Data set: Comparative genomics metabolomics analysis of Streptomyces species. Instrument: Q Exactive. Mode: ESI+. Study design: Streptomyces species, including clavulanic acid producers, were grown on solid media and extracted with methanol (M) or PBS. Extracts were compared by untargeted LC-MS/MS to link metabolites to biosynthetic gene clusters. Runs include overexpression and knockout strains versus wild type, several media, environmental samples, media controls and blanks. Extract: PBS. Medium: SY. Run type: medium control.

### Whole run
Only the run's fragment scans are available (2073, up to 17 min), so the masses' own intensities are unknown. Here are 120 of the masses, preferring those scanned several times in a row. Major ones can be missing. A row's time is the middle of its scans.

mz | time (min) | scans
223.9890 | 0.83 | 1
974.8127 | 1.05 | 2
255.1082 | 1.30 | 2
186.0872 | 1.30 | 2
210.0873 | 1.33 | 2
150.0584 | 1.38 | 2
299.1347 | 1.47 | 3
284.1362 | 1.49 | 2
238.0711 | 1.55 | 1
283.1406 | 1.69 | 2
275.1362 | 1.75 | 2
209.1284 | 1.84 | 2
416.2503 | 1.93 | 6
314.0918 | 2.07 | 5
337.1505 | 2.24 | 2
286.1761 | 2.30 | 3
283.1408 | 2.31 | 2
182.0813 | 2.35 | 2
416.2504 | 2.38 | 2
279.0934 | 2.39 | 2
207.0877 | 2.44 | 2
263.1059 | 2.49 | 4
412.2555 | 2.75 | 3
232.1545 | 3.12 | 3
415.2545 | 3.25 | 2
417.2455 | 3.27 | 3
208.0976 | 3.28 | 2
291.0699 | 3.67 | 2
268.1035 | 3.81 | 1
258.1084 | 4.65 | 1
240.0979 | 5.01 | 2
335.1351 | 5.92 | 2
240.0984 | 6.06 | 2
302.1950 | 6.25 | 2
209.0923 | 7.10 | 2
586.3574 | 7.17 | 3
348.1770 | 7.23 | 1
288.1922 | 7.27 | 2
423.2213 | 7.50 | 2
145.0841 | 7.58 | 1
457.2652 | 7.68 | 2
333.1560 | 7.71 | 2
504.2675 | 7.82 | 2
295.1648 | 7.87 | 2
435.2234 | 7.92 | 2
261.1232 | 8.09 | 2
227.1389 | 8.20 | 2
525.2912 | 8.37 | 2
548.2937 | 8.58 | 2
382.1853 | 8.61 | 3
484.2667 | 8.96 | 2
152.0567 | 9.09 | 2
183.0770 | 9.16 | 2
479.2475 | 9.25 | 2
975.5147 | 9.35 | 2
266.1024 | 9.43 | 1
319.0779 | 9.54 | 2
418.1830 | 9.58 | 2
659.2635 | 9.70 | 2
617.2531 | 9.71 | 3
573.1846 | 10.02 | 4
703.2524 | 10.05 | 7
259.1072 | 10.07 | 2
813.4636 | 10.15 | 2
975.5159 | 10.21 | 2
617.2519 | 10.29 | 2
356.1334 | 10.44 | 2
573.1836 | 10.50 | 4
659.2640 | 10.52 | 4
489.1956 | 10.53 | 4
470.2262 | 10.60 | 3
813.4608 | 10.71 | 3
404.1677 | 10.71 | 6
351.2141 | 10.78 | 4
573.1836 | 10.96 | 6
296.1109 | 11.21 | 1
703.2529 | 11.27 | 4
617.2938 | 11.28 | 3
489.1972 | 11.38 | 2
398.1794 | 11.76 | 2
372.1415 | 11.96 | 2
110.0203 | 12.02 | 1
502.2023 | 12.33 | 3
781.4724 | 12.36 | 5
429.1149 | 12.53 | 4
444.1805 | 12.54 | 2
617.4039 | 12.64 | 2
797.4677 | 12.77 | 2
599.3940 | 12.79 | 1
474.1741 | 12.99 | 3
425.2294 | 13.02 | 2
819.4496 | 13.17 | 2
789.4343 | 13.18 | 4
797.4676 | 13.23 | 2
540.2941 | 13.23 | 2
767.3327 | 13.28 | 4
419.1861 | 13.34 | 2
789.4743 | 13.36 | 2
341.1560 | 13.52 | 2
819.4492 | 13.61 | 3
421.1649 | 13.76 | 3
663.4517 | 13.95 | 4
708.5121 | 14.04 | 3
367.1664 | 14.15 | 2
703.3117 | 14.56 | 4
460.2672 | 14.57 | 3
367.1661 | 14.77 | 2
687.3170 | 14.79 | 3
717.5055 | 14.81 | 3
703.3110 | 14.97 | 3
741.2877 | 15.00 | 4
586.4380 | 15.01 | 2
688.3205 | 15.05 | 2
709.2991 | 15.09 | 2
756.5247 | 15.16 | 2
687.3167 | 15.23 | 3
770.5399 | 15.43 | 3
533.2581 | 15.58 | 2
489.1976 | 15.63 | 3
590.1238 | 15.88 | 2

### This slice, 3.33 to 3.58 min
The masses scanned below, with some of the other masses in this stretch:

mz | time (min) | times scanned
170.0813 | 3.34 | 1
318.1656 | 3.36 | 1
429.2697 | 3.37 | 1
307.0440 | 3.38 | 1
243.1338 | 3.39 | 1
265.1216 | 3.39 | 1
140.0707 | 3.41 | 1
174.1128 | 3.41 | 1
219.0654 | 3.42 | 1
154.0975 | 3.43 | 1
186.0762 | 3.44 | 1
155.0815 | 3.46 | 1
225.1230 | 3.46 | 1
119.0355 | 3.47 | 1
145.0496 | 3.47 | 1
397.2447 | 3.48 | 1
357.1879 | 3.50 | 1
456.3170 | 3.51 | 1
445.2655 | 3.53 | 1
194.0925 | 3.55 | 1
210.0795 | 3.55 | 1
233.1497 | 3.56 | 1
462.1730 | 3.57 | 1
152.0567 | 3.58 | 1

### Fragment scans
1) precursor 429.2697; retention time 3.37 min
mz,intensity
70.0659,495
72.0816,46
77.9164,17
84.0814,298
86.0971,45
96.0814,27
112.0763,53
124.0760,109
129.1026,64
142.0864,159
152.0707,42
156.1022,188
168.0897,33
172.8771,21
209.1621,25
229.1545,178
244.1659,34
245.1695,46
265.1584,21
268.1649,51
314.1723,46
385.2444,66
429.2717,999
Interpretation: Low-mass fragments fit 156.1022 C8H14NO2+, 152.0707 C8H10NO2+, 142.0864 C7H12NO2+, 129.1026 C6H13N2O+, 124.0760 C7H10NO+, 112.0763 C6H10NO+, 96.0814 C6H10N+, 86.0971 C5H12N+, 84.0814 C5H10N+, 70.0659 C4H8N+. Commonly read as 84.0814 (lysine or pipecolate immonium), 70.0659 (proline immonium), though other structures fit.

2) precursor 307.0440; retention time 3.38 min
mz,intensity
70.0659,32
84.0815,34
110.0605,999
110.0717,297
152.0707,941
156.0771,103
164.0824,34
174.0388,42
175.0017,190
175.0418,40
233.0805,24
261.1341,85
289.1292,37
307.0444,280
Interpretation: Losses from the precursor: C5H8O4 to 175.0017. Low-mass fragments fit 156.0771 C6H10N3O2+, 110.0717 C5H8N3+. Commonly read as 110.0717 (histidine immonium), though other structures fit. Ranked ion formulas (unconfirmed): C8H12N4O7P+ 0.20.

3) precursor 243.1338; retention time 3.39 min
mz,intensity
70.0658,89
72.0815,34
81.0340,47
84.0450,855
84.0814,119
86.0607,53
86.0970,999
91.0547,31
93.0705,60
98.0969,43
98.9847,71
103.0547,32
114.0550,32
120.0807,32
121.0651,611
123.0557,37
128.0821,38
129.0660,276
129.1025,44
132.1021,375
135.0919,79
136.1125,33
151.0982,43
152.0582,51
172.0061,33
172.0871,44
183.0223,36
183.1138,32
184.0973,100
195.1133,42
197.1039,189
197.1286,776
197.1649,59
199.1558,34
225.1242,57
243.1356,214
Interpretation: Likely formula C11H18N2O4 ([M+H]+, ion C11H19N2O4+). Estimated probability 0.82.
Peaks:
m/z 243.1356 C11H19N2O4+ precursor
m/z 225.1242 C11H17N2O3+ loss of H2O
m/z 197.1286 C10H17N2O2+ loss of CH2O2
m/z 195.1133 C10H15N2O2+ loss of CH4O2
m/z 184.0973 C9H14NO3+ loss of C2H5NO
m/z 135.0919 C8H11N2+
m/z 132.1021 C6H14NO2+
m/z 129.1025 C6H13N2O+
m/z 129.0660 C5H9N2O2+
m/z 121.0651 C8H9O+
m/z 98.0969 C6H12N+
m/z 93.0705 C7H9+
m/z 86.0970 C5H12N+
m/z 86.0607 C4H8NO+
m/z 84.0814 C5H10N+
m/z 84.0450 C4H6NO+
m/z 81.0340 C5H5O+
m/z 70.0658 C4H8N+

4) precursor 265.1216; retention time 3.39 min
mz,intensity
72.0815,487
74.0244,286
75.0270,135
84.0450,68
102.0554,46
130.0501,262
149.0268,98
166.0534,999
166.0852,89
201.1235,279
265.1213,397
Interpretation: Tentatively CC(C)C(N)C(=O)NC(CC[S+](C)[O-])C(=O)O or a related isomer (C10H20N2O4S, [M+H]+). Estimated probability 0.63. Likely class: Carboxylic acids and derivatives.
Peaks:
m/z 265.1213 C10H21N2O4S+ precursor
m/z 201.1235 C9H17N2O3+ loss of CH4OS
m/z 166.0534 C5H12NO3S+ loss of C5H9NO
m/z 149.0268 C5H9O3S+
m/z 130.0501 C5H8NO3+
m/z 102.0554 C4H8NO2+
m/z 84.0450 C4H6NO+
m/z 74.0244 C2H4NO2+
m/z 72.0815 C4H10N+

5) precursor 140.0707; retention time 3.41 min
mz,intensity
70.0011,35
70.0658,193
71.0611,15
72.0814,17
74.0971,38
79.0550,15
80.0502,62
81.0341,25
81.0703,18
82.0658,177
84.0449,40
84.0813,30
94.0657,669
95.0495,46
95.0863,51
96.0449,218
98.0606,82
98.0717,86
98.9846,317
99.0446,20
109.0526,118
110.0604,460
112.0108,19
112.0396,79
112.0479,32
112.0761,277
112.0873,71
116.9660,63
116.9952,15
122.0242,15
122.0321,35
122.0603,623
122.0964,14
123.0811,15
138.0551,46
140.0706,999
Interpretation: Composition C7H10NO2+; not identified further. Estimated probability 0.98.
Peaks:
m/z 140.0706 C7H10NO2+ precursor
m/z 122.0603 C7H8NO+ loss of H2O
m/z 112.0761 C6H10NO+ loss of CO
m/z 112.0396 C5H6NO2+ loss of C2H4
m/z 110.0604 C6H8NO+ loss of CH2O
m/z 109.0526 C6H7NO+•
m/z 98.0606 C5H8NO+ loss of C2H2O
m/z 96.0449 C5H6NO+ loss of C2H4O
m/z 95.0495 C6H7O+ loss of CH3NO
m/z 94.0657 C6H8N+ loss of CH2O2
m/z 84.0813 C5H10N+ loss of C2O2
m/z 84.0449 C4H6NO+ loss of C3H4O
m/z 82.0658 C5H8N+ loss of C2H2O2
m/z 80.0502 C5H6N+ loss of C2H4O2
m/z 70.0658 C4H8N+ loss of C3H2O2

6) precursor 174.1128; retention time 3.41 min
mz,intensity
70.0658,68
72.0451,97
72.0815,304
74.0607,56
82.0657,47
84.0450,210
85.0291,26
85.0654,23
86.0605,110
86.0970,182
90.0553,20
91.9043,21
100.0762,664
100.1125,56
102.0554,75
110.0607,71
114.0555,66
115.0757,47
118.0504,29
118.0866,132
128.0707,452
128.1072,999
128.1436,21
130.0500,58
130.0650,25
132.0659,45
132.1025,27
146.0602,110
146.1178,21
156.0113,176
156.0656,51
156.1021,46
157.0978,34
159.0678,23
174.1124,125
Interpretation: Likely formula C8H15NO3 ([M+H]+, ion C8H16NO3+). Estimated probability 0.92.
Peaks:
m/z 174.1124 C8H16NO3+ precursor
m/z 156.1021 C8H14NO2+ loss of H2O
m/z 132.0659 C5H10NO3+ loss of C3H6
m/z 130.0500 C5H8NO3+ loss of C3H8
m/z 128.1072 C7H14NO+ loss of CH2O2
m/z 128.0707 C6H10NO2+ loss of C2H6O
m/z 118.0866 C5H12NO2+ loss of C3H4O
m/z 115.0757 C6H11O2+ loss of C2H5NO
m/z 114.0555 C5H8NO2+ loss of C3H8O
m/z 110.0607 C6H8NO+
m/z 102.0554 C4H8NO2+ loss of C4H8O
m/z 100.1125 C6H14N+ loss of C2H2O3
m/z 100.0762 C5H10NO+ loss of C3H6O2
m/z 86.0970 C5H12N+ loss of C3H4O3
m/z 86.0605 C4H8NO+ loss of C4H8O2
m/z 84.0450 C4H6NO+ loss of C4H10O2
m/z 82.0657 C5H8N+ loss of C3H8O3
m/z 74.0607 C3H8NO+
m/z 72.0815 C4H10N+
m/z 72.0451 C3H6NO+
m/z 70.0658 C4H8N+
Ranked candidates for C8H15NO3 [M+H]+:
0.09 3-methyl-2-(propanoylamino)butanoic acid, CCC(=O)NC(C(=O)O)C(C)C
0.07 CC(=O)CC(C)NC(C)C(=O)O
0.84 not listed

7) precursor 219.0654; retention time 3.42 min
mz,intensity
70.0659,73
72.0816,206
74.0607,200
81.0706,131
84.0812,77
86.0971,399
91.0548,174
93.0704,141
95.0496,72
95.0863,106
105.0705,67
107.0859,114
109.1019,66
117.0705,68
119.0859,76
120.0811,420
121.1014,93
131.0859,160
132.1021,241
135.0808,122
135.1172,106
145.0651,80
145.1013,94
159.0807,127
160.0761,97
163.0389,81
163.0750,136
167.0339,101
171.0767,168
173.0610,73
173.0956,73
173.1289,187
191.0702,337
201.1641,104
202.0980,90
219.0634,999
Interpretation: Losses from the precursor: CO to 191.0702, CH2O2 to 173.0610, C2H2O3 to 145.0651. Low-mass fragments fit 131.0859 C10H11+, 117.0705 C9H9+, 105.0705 C8H9+, 95.0863 C7H11+, 95.0496 C6H7O+, 93.0704 C7H9+, 91.0548 C7H7+, 86.0971 C5H12N+, 84.0812 C5H10N+, 81.0706 C6H9+, 74.0607 C3H8NO+, 70.0659 C4H8N+. Commonly read as 91.0548 (benzyl or tropylium), 86.0971 (leucine or isoleucine immonium), 84.0812 (lysine or pipecolate immonium), though other structures fit.

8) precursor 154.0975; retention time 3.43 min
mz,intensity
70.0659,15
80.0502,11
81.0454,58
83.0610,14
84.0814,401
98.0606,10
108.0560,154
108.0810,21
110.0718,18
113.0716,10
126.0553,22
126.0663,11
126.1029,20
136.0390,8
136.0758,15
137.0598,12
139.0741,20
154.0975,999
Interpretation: Composition C7H12N3O+; not identified further. Estimated probability 0.99.
Peaks:
m/z 154.0975 C7H12N3O+ precursor
m/z 126.1029 C6H12N3+ loss of CO
m/z 110.0718 C5H8N3+ loss of C2H4O
m/z 108.0560 C5H6N3+ loss of C2H6O
m/z 84.0814 C5H10N+ loss of C2H2N2O
m/z 81.0454 C4H5N2+ loss of C3H7NO

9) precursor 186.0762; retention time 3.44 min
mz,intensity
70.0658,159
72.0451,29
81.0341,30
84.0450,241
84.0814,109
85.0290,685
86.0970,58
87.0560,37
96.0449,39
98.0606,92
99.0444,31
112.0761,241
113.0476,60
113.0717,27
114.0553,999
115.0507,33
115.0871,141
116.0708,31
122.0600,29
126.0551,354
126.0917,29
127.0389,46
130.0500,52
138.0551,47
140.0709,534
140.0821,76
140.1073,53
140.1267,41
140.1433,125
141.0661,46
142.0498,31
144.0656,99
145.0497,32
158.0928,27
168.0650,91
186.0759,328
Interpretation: Composition C8H12NO4+; not identified further. Estimated probability 1.00.
Peaks:
m/z 186.0759 C8H12NO4+ precursor
m/z 168.0650 C8H10NO3+ loss of H2O
m/z 144.0656 C6H10NO3+ loss of C2H2O
m/z 140.0709 C7H10NO2+ loss of CH2O2
m/z 138.0551 C7H8NO2+ loss of CH4O2
m/z 130.0500 C5H8NO3+ loss of C3H4O
m/z 127.0389 C6H7O3+ loss of C2H5NO
m/z 126.0551 C6H8NO2+ loss of C2H4O2
m/z 114.0553 C5H8NO2+ loss of C3H4O2
m/z 112.0761 C6H10NO+ loss of C2H2O3
m/z 98.0606 C5H8NO+ loss of C3H4O3
m/z 86.0970 C5H12N+ loss of C3O4
m/z 85.0290 C4H5O2+
m/z 84.0814 C5H10N+
m/z 84.0450 C4H6NO+
m/z 70.0658 C4H8N+

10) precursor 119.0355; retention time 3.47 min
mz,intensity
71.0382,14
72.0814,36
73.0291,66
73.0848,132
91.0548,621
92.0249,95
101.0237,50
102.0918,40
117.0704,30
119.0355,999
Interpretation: Ion formula probably C5H3N4+. This ion alone may not settle the call.

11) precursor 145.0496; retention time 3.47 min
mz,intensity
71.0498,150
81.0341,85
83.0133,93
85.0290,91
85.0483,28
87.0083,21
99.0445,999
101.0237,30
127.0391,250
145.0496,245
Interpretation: Composition C6H9O4+; not identified further. Estimated probability 1.00.
Peaks:
m/z 145.0496 C6H9O4+ precursor
m/z 127.0391 C6H7O3+ loss of H2O
m/z 99.0445 C5H7O2+ loss of CH2O2
m/z 85.0290 C4H5O2+ loss of C2H4O2
m/z 83.0133 C4H3O2+ loss of C2H6O2
m/z 81.0341 C5H5O+ loss of CH2O2 + H2O
m/z 71.0498 C4H7O+ loss of C2H2O3

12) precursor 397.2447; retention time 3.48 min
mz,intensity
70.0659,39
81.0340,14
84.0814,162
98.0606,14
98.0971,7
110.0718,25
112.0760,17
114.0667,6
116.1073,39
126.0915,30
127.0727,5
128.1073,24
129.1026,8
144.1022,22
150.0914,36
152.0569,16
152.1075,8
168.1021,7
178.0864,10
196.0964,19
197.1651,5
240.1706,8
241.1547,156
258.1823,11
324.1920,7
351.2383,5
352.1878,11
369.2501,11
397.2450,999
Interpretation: Ion formula probably C19H33N4O5+. Estimated probability 0.82.
Peaks:
m/z 397.2450 C19H33N4O5+ precursor
m/z 369.2501 C18H33N4O4+ loss of CO
m/z 352.1878 C17H26N3O5+ loss of C2H7N
m/z 324.1920 C16H26N3O4+ loss of C3H7NO
m/z 258.1823 C12H24N3O3+
m/z 241.1547 C12H21N2O3+
m/z 240.1706 C12H22N3O2+
m/z 196.0964 C10H14NO3+
m/z 178.0864 C10H12NO2+
m/z 168.1021 C9H14NO2+
m/z 152.1075 C9H14NO+
m/z 150.0914 C9H12NO+
m/z 144.1022 C7H14NO2+
m/z 129.1026 C6H13N2O+
m/z 128.1073 C7H14NO+
m/z 126.0915 C7H12NO+
m/z 116.1073 C6H14NO+
m/z 112.0760 C6H10NO+
m/z 110.0718 C5H8N3+
m/z 98.0971 C6H12N+
m/z 98.0606 C5H8NO+
m/z 84.0814 C5H10N+
m/z 81.0340 C5H5O+
m/z 70.0659 C4H8N+
Ranked candidates for C19H32N4O5 [M+H]+:
0.20 CC1OC(=O)C2CCCN2C(=O)C(CCCCN)NC(=O)C(C(C)C)NC1=O (in silico)
0.80 not listed

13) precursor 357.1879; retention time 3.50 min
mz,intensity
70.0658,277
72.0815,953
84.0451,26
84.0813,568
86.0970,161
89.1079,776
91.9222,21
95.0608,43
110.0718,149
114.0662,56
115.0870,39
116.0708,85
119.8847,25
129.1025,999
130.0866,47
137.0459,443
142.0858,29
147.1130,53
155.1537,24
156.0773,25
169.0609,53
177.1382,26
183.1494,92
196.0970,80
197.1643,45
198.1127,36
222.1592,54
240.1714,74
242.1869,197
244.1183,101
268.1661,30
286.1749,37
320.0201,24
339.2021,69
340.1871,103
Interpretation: Low-mass fragments fit 147.1130 C6H15N2O2+, 137.0459 C5H5N4O+, 129.1025 C6H13N2O+, 116.0708 C5H10NO2+, 114.0662 C4H8N3O+, 110.0718 C5H8N3+, 89.1079 C4H13N2+, 86.0970 C5H12N+, 84.0813 C5H10N+, 72.0815 C4H10N+, 70.0658 C4H8N+. Commonly read as 86.0970 (leucine or isoleucine immonium), 84.0813 (lysine or pipecolate immonium), 70.0658 (proline immonium), though other structures fit. Ranked ion formulas (unconfirmed): C14H25N6O5+ 0.30.

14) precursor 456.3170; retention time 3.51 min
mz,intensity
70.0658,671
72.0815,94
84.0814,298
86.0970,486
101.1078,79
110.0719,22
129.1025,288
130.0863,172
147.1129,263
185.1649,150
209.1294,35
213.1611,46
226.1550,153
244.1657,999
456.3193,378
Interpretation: Composition C22H42N5O5+; not identified further. Estimated probability 1.00. Likely class: Polypeptides.
Peaks:
m/z 456.3193 C22H42N5O5+ precursor
m/z 244.1657 C11H22N3O3+
m/z 226.1550 C11H20N3O2+
m/z 213.1611 C11H21N2O2+
m/z 185.1649 C10H21N2O+
m/z 147.1129 C6H15N2O2+
m/z 130.0863 C6H12NO2+
m/z 129.1025 C6H13N2O+
m/z 101.1078 C5H13N2+
m/z 86.0970 C5H12N+
m/z 84.0814 C5H10N+
m/z 72.0815 C4H10N+
m/z 70.0658 C4H8N+

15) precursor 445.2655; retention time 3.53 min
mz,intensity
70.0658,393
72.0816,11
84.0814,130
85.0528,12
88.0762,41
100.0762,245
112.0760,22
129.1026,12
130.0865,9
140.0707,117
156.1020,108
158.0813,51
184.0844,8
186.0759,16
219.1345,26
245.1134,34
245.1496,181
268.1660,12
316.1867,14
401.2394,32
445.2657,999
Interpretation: Ion formula probably C20H37N4O7+. Estimated probability 0.81.
Peaks:
m/z 445.2657 C20H37N4O7+ precursor
m/z 401.2394 C18H33N4O6+ loss of C2H4O
m/z 245.1496 C11H21N2O4+
m/z 245.1134 C10H17N2O5+
m/z 219.1345 C9H19N2O4+
m/z 186.0759 C8H12NO4+
m/z 158.0813 C7H12NO3+
m/z 156.1020 C8H14NO2+
m/z 140.0707 C7H10NO2+
m/z 112.0760 C6H10NO+
m/z 100.0762 C5H10NO+
m/z 88.0762 C4H10NO+
m/z 84.0814 C5H10N+
m/z 70.0658 C4H8N+

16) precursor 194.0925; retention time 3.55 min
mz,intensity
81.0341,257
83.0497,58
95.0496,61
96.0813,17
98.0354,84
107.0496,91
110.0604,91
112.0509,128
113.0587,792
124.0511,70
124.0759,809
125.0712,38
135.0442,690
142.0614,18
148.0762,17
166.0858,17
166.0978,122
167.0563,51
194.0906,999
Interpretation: Losses from the precursor: CO to 166.0978. Ranked ion formulas (unconfirmed): C9H12N3O2+ 0.82. If C9H12N3O2+: fragment formulas: 166.0978 C8H12N3O+, 135.0442 C8H7O2+, 125.0712 C6H9N2O+, 124.0759 C7H10NO+, 124.0511 C5H6N3O+, 112.0509 C4H6N3O+, 110.0604 C6H8NO+, 107.0496 C7H7O+, 98.0354 C3H4N3O+, 95.0496 C6H7O+, 83.0497 C5H7O+, 81.0341 C5H5O+.

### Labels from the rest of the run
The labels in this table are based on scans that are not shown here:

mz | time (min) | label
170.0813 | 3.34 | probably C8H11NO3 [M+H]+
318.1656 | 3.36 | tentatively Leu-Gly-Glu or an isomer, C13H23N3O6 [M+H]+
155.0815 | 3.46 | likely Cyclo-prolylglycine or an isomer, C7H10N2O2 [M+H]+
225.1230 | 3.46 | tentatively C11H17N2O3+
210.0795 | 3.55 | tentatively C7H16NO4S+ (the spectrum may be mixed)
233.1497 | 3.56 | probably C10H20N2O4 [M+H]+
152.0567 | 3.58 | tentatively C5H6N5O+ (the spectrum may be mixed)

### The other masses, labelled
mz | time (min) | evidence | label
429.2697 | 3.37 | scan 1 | unlabelled
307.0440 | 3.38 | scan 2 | unlabelled
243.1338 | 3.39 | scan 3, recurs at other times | probably C11H18N2O4 [M+H]+ (perhaps background, or a peak's tail)
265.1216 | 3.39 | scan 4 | tentatively CC(C)C(N)C(=O)NC(CC[S+](C)[O-])C(=O)O or an isomer, C10H20N2O4S [M+H]+
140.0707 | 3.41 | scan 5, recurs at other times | C7H10NO2+ (perhaps background, or a peak's tail)
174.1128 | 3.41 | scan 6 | probably C8H15NO3 [M+H]+
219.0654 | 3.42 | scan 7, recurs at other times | unlabelled (perhaps background, or a peak's tail)
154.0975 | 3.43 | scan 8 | C7H12N3O+
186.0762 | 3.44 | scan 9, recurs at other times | C8H12NO4+ (perhaps background, or a peak's tail)
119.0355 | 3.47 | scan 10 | tentatively C5H3N4+
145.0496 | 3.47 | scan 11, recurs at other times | C6H9O4+ (perhaps background, or a peak's tail)
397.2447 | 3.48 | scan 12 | tentatively C19H33N4O5+
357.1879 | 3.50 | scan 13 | unlabelled
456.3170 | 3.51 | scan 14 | C22H42N5O5+
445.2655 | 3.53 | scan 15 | tentatively C20H37N4O7+
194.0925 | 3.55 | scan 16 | unlabelled
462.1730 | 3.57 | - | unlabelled